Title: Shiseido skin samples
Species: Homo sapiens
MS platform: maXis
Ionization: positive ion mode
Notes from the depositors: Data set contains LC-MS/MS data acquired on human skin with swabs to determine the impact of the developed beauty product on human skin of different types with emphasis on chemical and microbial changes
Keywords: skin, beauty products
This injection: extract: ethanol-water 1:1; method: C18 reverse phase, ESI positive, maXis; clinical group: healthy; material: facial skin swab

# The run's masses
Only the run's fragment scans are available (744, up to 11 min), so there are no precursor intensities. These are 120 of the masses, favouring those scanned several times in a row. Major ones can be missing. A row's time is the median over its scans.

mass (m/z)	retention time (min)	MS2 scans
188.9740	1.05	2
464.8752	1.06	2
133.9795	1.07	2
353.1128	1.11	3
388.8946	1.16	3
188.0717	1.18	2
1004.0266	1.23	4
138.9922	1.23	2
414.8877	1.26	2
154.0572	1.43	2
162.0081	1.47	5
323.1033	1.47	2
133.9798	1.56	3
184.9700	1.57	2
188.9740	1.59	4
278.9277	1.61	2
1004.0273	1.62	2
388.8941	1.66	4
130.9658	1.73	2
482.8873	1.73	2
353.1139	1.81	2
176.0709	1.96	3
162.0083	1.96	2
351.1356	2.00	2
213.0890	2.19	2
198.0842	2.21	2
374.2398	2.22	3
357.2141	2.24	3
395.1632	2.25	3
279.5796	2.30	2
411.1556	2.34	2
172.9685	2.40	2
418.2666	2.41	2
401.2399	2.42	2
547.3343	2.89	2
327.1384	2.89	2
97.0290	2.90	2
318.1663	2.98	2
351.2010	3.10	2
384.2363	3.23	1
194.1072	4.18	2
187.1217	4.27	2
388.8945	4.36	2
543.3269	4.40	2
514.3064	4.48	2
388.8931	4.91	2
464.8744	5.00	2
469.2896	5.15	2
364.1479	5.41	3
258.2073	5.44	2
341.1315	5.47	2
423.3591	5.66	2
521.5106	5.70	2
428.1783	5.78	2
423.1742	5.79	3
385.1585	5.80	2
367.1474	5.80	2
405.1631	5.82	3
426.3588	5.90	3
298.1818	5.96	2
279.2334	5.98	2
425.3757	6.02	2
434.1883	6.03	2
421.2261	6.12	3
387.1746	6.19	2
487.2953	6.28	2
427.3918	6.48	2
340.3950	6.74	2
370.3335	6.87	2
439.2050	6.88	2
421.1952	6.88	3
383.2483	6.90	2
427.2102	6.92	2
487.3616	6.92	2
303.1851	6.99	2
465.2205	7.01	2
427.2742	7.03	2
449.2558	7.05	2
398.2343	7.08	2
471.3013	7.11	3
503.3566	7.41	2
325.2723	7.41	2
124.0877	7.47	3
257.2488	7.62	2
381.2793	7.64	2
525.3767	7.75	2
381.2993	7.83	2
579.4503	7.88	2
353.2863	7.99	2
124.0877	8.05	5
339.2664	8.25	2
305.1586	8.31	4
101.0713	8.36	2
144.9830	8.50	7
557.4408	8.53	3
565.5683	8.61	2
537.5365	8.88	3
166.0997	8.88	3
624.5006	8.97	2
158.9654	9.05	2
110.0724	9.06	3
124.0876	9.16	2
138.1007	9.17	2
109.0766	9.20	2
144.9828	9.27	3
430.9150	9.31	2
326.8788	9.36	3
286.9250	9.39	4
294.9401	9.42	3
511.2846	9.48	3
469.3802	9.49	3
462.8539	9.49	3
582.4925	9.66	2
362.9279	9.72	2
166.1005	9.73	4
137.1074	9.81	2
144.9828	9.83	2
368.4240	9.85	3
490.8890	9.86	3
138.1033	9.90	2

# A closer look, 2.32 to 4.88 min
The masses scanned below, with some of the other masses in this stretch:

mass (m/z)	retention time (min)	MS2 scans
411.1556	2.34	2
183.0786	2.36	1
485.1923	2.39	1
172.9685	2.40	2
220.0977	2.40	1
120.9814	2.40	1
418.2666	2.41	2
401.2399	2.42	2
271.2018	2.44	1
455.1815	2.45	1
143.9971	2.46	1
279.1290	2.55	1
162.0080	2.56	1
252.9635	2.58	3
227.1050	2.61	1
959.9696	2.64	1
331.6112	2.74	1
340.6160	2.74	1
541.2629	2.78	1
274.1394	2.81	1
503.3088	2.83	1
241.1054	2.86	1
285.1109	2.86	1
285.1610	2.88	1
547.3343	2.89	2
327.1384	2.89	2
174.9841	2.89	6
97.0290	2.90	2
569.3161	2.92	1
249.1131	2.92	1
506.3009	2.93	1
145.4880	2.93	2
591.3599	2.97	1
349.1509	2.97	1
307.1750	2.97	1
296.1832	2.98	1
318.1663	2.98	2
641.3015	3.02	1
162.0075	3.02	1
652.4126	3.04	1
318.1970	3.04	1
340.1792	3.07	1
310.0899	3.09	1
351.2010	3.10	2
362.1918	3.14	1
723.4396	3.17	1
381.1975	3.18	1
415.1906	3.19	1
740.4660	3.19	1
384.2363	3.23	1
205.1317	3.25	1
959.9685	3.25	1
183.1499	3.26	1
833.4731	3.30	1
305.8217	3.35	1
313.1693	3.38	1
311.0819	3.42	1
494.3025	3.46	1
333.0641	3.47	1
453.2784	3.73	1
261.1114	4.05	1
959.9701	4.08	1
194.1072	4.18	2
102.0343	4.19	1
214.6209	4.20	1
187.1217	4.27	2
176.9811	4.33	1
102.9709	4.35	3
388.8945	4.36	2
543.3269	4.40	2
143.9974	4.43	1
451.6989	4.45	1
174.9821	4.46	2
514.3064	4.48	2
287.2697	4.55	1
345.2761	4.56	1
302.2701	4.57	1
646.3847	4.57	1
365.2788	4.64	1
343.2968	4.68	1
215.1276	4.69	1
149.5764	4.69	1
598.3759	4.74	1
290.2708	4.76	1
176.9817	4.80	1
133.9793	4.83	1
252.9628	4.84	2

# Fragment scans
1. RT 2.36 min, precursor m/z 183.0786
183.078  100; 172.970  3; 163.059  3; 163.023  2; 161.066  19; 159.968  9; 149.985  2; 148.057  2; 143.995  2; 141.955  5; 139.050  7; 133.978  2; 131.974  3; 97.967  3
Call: Likely inorganic or metal-containing ion. A better scan would help confirm this.

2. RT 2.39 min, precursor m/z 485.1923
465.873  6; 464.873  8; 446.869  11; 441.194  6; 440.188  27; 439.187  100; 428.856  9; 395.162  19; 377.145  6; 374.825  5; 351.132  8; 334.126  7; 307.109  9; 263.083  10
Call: Neutral losses: CH2O2 to 439.187. Ranked ion formulas (unconfirmed): C25H29N2O8+, score 0.40.

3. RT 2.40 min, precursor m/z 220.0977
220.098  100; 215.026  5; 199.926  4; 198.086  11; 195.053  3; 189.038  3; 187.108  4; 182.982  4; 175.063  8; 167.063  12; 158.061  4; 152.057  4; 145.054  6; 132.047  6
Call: Best ion formula, uncertain: C12H14NO3+. A better scan would help confirm this.

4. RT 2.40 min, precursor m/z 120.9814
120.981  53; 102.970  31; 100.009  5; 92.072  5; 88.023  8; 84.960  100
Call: Likely inorganic or metal-containing ion. A better scan would help confirm this.

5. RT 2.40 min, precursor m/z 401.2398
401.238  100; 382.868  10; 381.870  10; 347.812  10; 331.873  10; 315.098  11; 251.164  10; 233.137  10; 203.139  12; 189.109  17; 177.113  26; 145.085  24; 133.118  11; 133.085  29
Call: Ion formula C17H37O10+; adduct and structure open. A better scan would help confirm this.

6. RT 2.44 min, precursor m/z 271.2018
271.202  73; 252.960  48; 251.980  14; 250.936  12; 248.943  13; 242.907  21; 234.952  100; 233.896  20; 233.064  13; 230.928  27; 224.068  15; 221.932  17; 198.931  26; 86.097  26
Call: Ion formula C14H27N2O3+; adduct and structure open. A better scan would help confirm this. Some main peaks are unassigned, so the spectrum may be mixed.

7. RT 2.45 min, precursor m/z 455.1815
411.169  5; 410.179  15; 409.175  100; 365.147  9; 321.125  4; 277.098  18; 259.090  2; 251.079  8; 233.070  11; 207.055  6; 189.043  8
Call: Likely metal adduct ion.

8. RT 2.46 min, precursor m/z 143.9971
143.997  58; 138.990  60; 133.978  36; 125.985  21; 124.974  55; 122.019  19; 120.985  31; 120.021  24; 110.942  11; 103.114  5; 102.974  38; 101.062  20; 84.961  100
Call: Likely inorganic or metal-containing ion.

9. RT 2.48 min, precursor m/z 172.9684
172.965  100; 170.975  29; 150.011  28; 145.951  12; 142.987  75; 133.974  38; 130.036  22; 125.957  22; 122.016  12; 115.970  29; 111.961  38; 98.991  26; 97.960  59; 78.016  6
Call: Likely inorganic or metal-containing ion. A better scan would help confirm this.

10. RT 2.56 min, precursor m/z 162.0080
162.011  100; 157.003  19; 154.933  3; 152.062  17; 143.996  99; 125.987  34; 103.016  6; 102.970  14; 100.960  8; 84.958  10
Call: Likely inorganic or metal-containing ion.

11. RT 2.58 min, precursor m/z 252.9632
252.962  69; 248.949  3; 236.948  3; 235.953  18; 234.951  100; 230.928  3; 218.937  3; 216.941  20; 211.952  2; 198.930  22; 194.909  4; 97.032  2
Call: Likely inorganic or metal-containing ion.

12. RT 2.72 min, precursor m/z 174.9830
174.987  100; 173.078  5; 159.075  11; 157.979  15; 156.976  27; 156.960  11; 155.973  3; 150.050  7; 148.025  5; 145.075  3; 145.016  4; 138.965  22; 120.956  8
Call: Likely inorganic or metal-containing ion. A better scan would help confirm this.

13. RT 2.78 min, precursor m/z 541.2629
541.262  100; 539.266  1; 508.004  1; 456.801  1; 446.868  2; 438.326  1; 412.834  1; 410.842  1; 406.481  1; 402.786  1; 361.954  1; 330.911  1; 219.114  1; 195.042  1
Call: Best ion formula, uncertain: C22H46KO12+. This ion alone may not settle the call.

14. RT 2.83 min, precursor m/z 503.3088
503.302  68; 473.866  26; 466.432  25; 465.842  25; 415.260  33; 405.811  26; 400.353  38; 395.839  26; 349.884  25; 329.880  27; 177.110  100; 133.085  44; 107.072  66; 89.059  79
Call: Best ion formula, uncertain: C22H47O12+. Some main peaks are unassigned, so the spectrum may be mixed.

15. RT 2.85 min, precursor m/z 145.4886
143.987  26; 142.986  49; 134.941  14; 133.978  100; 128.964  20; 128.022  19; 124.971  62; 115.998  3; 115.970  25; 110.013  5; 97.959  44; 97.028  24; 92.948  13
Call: Likely inorganic or metal-containing ion.

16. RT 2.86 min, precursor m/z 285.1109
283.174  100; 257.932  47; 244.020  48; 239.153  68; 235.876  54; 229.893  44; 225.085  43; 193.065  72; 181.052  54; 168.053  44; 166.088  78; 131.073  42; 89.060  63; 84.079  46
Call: Unknown.

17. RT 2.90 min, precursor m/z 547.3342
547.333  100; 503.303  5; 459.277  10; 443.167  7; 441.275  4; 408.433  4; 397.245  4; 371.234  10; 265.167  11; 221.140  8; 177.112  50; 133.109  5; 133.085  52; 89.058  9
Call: [M+H]+ of C24H50O13; best candidate, uncertain: dodecaethylene glycol, OCCOCCOCCOCCOCCOCCOCCOCCOCCOCCOCCOCCO. Class: Organooxygen compounds.
Peak formulas, by exact mass:
  133.085 = C6H13O3+
  177.112 = C8H17O4+
  221.140 = C10H21O5+
  265.167 = C12H25O6+
  397.245 = C18H37O9+
  441.275 = C20H41O10+
  459.277 = C20H43O11+
  503.303 = C22H47O12+
  547.333 = C24H51O13+ precursor
Possible structures for C24H50O13 [M+H]+ (probability):
  dodecaethylene glycol, OCCOCCOCCOCCOCCOCCOCCOCCOCCOCCOCCOCCO: 0.53
  OCCOCCOCCOCCOCCOCCCCOCCOCCOCCOCCOCCOO: 0.14
  none of these: 0.33

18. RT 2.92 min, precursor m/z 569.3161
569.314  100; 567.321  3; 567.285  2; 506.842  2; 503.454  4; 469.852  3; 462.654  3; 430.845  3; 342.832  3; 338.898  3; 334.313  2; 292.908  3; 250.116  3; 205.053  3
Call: Appears at about the same time as scan 17, and together they fit one molecule, C24H50O13, as [M+H]+ there and [M+Na]+ here. The ion is then C24H50NaO13+.

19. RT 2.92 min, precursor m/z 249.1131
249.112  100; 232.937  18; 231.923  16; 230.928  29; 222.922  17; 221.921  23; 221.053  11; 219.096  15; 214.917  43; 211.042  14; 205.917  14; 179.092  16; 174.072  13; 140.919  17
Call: Best ion formula, uncertain: C14H17O4+. A better scan would help confirm this. Some main peaks are unassigned, so the spectrum may be mixed.

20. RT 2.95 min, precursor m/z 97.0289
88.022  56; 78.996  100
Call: Best ion formula, uncertain: C5H5O2+. A better scan would help confirm this.

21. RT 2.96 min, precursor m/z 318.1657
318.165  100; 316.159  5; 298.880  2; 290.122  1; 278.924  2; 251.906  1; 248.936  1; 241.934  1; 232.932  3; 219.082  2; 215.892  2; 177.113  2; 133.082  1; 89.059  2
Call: Best ion formula, uncertain: C16H25NNaO4+. This ion alone may not settle the call.

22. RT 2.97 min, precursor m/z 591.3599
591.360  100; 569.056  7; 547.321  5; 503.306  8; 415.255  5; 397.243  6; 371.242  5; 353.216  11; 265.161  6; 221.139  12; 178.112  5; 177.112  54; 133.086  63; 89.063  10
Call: Likely HO-PEG13-OH, OCCOCCOCCOCCOCCOCCOCCOCCOCCOCCOCCOCCOCCO (C26H54O14, [M+H]+). Class: Organooxygen compounds.
Peak formulas, by exact mass:
  133.086 = C6H13O3+ (piece *CCOCCOCCO)
  177.112 = C8H17O4+ (piece *CCOCCOCCOCCO)
  221.139 = C10H21O5+ (piece *CCOCCOCCOCCOCCO)
  265.161 = C19H21O+
  353.216 = C16H33O8+ (piece *CCOCCOCCOCCOCCOCCOCCOCCO)
  397.243 = C18H37O9+ (piece *CCOCCOCCOCCOCCOCCOCCOCCOCCO)
  415.255 = C18H39O10+ (piece *OCCOCCOCCOCCOCCOCCOCCOCCOCCO)
  503.306 = C22H47O12+ (piece *OCCOCCOCCOCCOCCOCCOCCOCCOCCOCCOCCO)
  591.360 = C26H55O14+ precursor
Possible structures for C26H54O14 [M+H]+ (probability):
  HO-PEG13-OH, OCCOCCOCCOCCOCCOCCOCCOCCOCCOCCOCCOCCOCCO: 0.83
  none of these: 0.17

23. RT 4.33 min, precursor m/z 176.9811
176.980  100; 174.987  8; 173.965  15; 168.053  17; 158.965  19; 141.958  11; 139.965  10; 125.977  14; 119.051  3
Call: Best ion formula, uncertain: C6H2NaO5+. This ion alone may not settle the call.

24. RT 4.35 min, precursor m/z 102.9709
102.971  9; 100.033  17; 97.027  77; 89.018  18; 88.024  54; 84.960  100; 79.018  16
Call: Likely inorganic or metal-containing ion. A better scan would help confirm this.

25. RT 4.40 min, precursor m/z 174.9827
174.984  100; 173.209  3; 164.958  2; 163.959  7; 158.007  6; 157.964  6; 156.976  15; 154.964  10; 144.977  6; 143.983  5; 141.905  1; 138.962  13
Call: Likely inorganic or metal-containing ion. A better scan would help confirm this.

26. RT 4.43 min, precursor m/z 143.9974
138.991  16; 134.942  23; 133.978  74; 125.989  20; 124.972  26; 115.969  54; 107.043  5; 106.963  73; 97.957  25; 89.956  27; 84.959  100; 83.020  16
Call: Likely inorganic or metal-containing ion.

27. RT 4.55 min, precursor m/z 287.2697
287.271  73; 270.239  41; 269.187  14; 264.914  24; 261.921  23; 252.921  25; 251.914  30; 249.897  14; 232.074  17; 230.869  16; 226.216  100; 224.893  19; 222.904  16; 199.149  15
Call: Best ion formula, uncertain: C16H35N2O2+.

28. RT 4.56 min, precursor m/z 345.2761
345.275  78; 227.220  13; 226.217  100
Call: Likely CCCCCCCCCCCC(=O)NCCN(CCO)CC(=O)O or a close isomer (C18H36N2O4, [M+H]+). Class: Carboxylic acids and derivatives.
Peak formulas, by exact mass:
  226.217 = C14H28NO+
  345.275 = C18H37N2O4+ precursor

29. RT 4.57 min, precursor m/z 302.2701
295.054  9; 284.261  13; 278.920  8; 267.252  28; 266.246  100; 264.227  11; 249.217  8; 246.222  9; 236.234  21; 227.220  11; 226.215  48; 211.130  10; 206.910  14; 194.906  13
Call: Ion C17H36NO3+, likely [M+H]+ of C17H35NO3; structure open. A better scan would help confirm this.
Peak formulas, by exact mass:
  226.215 = C14H28NO+
  266.246 = C17H32NO+
  284.261 = C17H34NO2+

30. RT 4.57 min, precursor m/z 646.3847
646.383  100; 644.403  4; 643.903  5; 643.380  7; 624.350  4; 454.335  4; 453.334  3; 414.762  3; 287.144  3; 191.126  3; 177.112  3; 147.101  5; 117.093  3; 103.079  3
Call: Not annotated.

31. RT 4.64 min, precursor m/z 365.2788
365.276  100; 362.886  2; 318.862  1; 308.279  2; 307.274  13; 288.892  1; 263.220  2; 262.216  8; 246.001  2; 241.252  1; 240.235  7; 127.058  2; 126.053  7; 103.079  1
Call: Likely Lauramidopropyl betaine, CCCCCCCCCCCC(=O)NCCC[N+](C)(C)CC(=O)[O-] or a close isomer (C19H38N2O3, [M+Na]+). Class: Carboxylic acids and derivatives.
Peak formulas, by exact mass:
  126.053 = C4H9NNaO2+
  240.235 = C15H30NO+
  241.252 = C16H33O+
  365.276 = C19H38N2NaO3+ precursor

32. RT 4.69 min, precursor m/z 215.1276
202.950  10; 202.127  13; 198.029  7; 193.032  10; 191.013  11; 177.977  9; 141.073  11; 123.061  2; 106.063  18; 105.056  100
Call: Ranked ion formulas (unconfirmed): C11H19O4+, score 0.12.

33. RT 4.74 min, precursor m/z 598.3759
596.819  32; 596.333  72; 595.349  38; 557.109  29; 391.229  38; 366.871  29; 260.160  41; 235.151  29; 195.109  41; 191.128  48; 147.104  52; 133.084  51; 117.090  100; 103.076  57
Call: Unassigned.

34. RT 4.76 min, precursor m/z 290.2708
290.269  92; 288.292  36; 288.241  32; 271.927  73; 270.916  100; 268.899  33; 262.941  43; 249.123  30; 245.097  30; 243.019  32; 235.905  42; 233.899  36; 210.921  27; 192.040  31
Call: Best ion formula, uncertain: C16H36NO3+. A better scan would help confirm this. Some main peaks are unassigned, so the spectrum may be mixed.

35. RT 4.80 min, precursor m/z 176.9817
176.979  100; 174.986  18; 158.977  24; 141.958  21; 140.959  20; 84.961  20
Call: Likely inorganic or metal-containing ion.

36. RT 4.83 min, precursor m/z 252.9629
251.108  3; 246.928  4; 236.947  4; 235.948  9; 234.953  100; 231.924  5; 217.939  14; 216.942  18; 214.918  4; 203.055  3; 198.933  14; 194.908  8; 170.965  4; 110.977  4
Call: Likely inorganic or metal-containing ion.

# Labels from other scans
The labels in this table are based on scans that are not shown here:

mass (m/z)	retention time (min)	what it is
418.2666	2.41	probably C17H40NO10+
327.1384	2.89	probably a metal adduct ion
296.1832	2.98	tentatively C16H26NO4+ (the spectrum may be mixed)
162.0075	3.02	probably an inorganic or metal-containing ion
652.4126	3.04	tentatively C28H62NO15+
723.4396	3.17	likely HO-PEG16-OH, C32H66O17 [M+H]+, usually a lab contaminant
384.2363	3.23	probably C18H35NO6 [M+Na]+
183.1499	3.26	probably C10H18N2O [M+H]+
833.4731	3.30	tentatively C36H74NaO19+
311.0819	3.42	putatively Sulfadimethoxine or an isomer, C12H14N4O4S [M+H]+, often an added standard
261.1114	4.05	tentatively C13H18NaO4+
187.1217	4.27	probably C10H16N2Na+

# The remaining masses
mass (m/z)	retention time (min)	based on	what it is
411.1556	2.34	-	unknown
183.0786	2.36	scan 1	probably an inorganic or metal-containing ion
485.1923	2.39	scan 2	unknown
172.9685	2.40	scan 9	probably an inorganic or metal-containing ion
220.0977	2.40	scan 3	tentatively C12H14NO3+
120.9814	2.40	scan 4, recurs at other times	probably an inorganic or metal-containing ion (perhaps background, or a peak's tail)
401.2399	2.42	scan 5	probably C17H37O10+
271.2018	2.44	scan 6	probably C14H27N2O3+ (the spectrum may be mixed)
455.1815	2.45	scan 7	probably a metal adduct ion
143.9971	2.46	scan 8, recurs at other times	probably an inorganic or metal-containing ion (perhaps background, or a peak's tail)
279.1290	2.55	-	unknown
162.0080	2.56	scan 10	probably an inorganic or metal-containing ion
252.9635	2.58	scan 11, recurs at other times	probably an inorganic or metal-containing ion (perhaps background, or a peak's tail)
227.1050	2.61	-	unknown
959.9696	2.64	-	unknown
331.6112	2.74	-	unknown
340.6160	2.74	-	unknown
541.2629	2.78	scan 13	tentatively C22H46KO12+
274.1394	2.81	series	probably an ethoxylated polymer, in a series with steps of C2H4O
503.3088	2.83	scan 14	tentatively C22H47O12+ (the spectrum may be mixed)
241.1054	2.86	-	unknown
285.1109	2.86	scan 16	unknown
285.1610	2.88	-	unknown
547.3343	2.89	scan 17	tentatively dodecaethylene glycol, C24H50O13 [M+H]+, usually a lab contaminant
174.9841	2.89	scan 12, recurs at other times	probably an inorganic or metal-containing ion (perhaps background, or a peak's tail)
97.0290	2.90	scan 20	tentatively C5H5O2+
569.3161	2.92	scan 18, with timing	probably [M+Na]+ of the molecule that gives 547.3343 (tentatively dodecaethylene glycol), usually a lab contaminant
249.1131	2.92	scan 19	tentatively C14H17O4+ (the spectrum may be mixed)
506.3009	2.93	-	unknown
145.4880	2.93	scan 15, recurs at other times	probably an inorganic or metal-containing ion (perhaps background, or a peak's tail)
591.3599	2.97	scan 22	likely HO-PEG13-OH, C26H54O14 [M+H]+, usually a lab contaminant
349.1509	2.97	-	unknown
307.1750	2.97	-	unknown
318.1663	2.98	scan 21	tentatively C16H25NNaO4+, in a PEG-type series, so probably a contaminant
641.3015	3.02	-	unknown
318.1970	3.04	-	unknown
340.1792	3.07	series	probably an ethoxylated polymer, in a series with steps of C2H4O
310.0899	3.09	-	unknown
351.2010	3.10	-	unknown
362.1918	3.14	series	probably an ethoxylated polymer, in a series with steps of C2H4O
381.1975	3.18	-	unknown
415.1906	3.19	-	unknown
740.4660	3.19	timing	probably [M+NH4]+ of the molecule that gives 723.4396 (likely HO-PEG16-OH), usually a lab contaminant
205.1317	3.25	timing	probably [M+Na]+ of the molecule that gives 183.1499 (C10H18N2O)
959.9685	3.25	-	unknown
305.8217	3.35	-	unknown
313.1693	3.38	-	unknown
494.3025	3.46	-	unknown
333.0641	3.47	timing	probably [M+Na]+ of the molecule that gives 311.0819 (putatively Sulfadimethoxine or an isomer), often an added standard
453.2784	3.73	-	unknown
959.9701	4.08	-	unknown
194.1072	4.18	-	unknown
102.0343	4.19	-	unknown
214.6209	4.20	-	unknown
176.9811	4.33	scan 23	tentatively C6H2NaO5+
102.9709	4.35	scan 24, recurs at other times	probably an inorganic or metal-containing ion (perhaps background, or a peak's tail)
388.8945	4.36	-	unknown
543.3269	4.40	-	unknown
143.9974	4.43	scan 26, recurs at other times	probably an inorganic or metal-containing ion (perhaps background, or a peak's tail)
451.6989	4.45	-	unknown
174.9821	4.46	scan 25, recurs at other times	probably an inorganic or metal-containing ion (perhaps background, or a peak's tail)
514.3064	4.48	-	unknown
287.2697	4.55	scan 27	tentatively C16H35N2O2+
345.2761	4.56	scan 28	likely CCCCCCCCCCCC(=O)NCCN(CCO)CC(=O)O or an isomer, C18H36N2O4 [M+H]+, usually a lab contaminant
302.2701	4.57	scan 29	probably C17H35NO3 [M+H]+
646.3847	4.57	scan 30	unknown
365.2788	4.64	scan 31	likely Lauramidopropyl betaine or an isomer, C19H38N2O3 [M+Na]+, usually a lab contaminant
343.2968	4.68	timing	probably [M+H]+ of the molecule that gives 365.2788 (likely Lauramidopropyl betaine or an isomer), usually a lab contaminant
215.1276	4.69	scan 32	unknown
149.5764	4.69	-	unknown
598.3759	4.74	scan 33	unknown
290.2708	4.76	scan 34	tentatively C16H36NO3+ (the spectrum may be mixed)
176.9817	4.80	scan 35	probably an inorganic or metal-containing ion
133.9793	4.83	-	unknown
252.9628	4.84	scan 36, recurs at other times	probably an inorganic or metal-containing ion (perhaps background, or a peak's tail)

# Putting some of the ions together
- At 2.89 min, 2 masses probably come from one molecule, tentatively dodecaethylene glycol (C24H50O13), usually a lab contaminant: 547.3343 [M+H]+ and 569.3161 [M+Na]+.
- At 3.17 min, 2 masses probably come from one molecule, likely HO-PEG16-OH (C32H66O17), usually a lab contaminant: 723.4396 [M+H]+ and 740.4660 [M+NH4]+.
- At 3.26 min, 2 masses probably come from one molecule, C10H18N2O: 183.1499 [M+H]+ and 205.1317 [M+Na]+.
- At 3.42 min, 2 masses probably come from one molecule, putatively Sulfadimethoxine or an isomer (C12H14N4O4S), often an added standard: 311.0819 [M+H]+ and 333.0641 [M+Na]+.
- At 4.64 min, 2 masses probably come from one molecule, likely Lauramidopropyl betaine or an isomer (C19H38N2O3), usually a lab contaminant: 365.2788 [M+Na]+ and 343.2968 [M+H]+.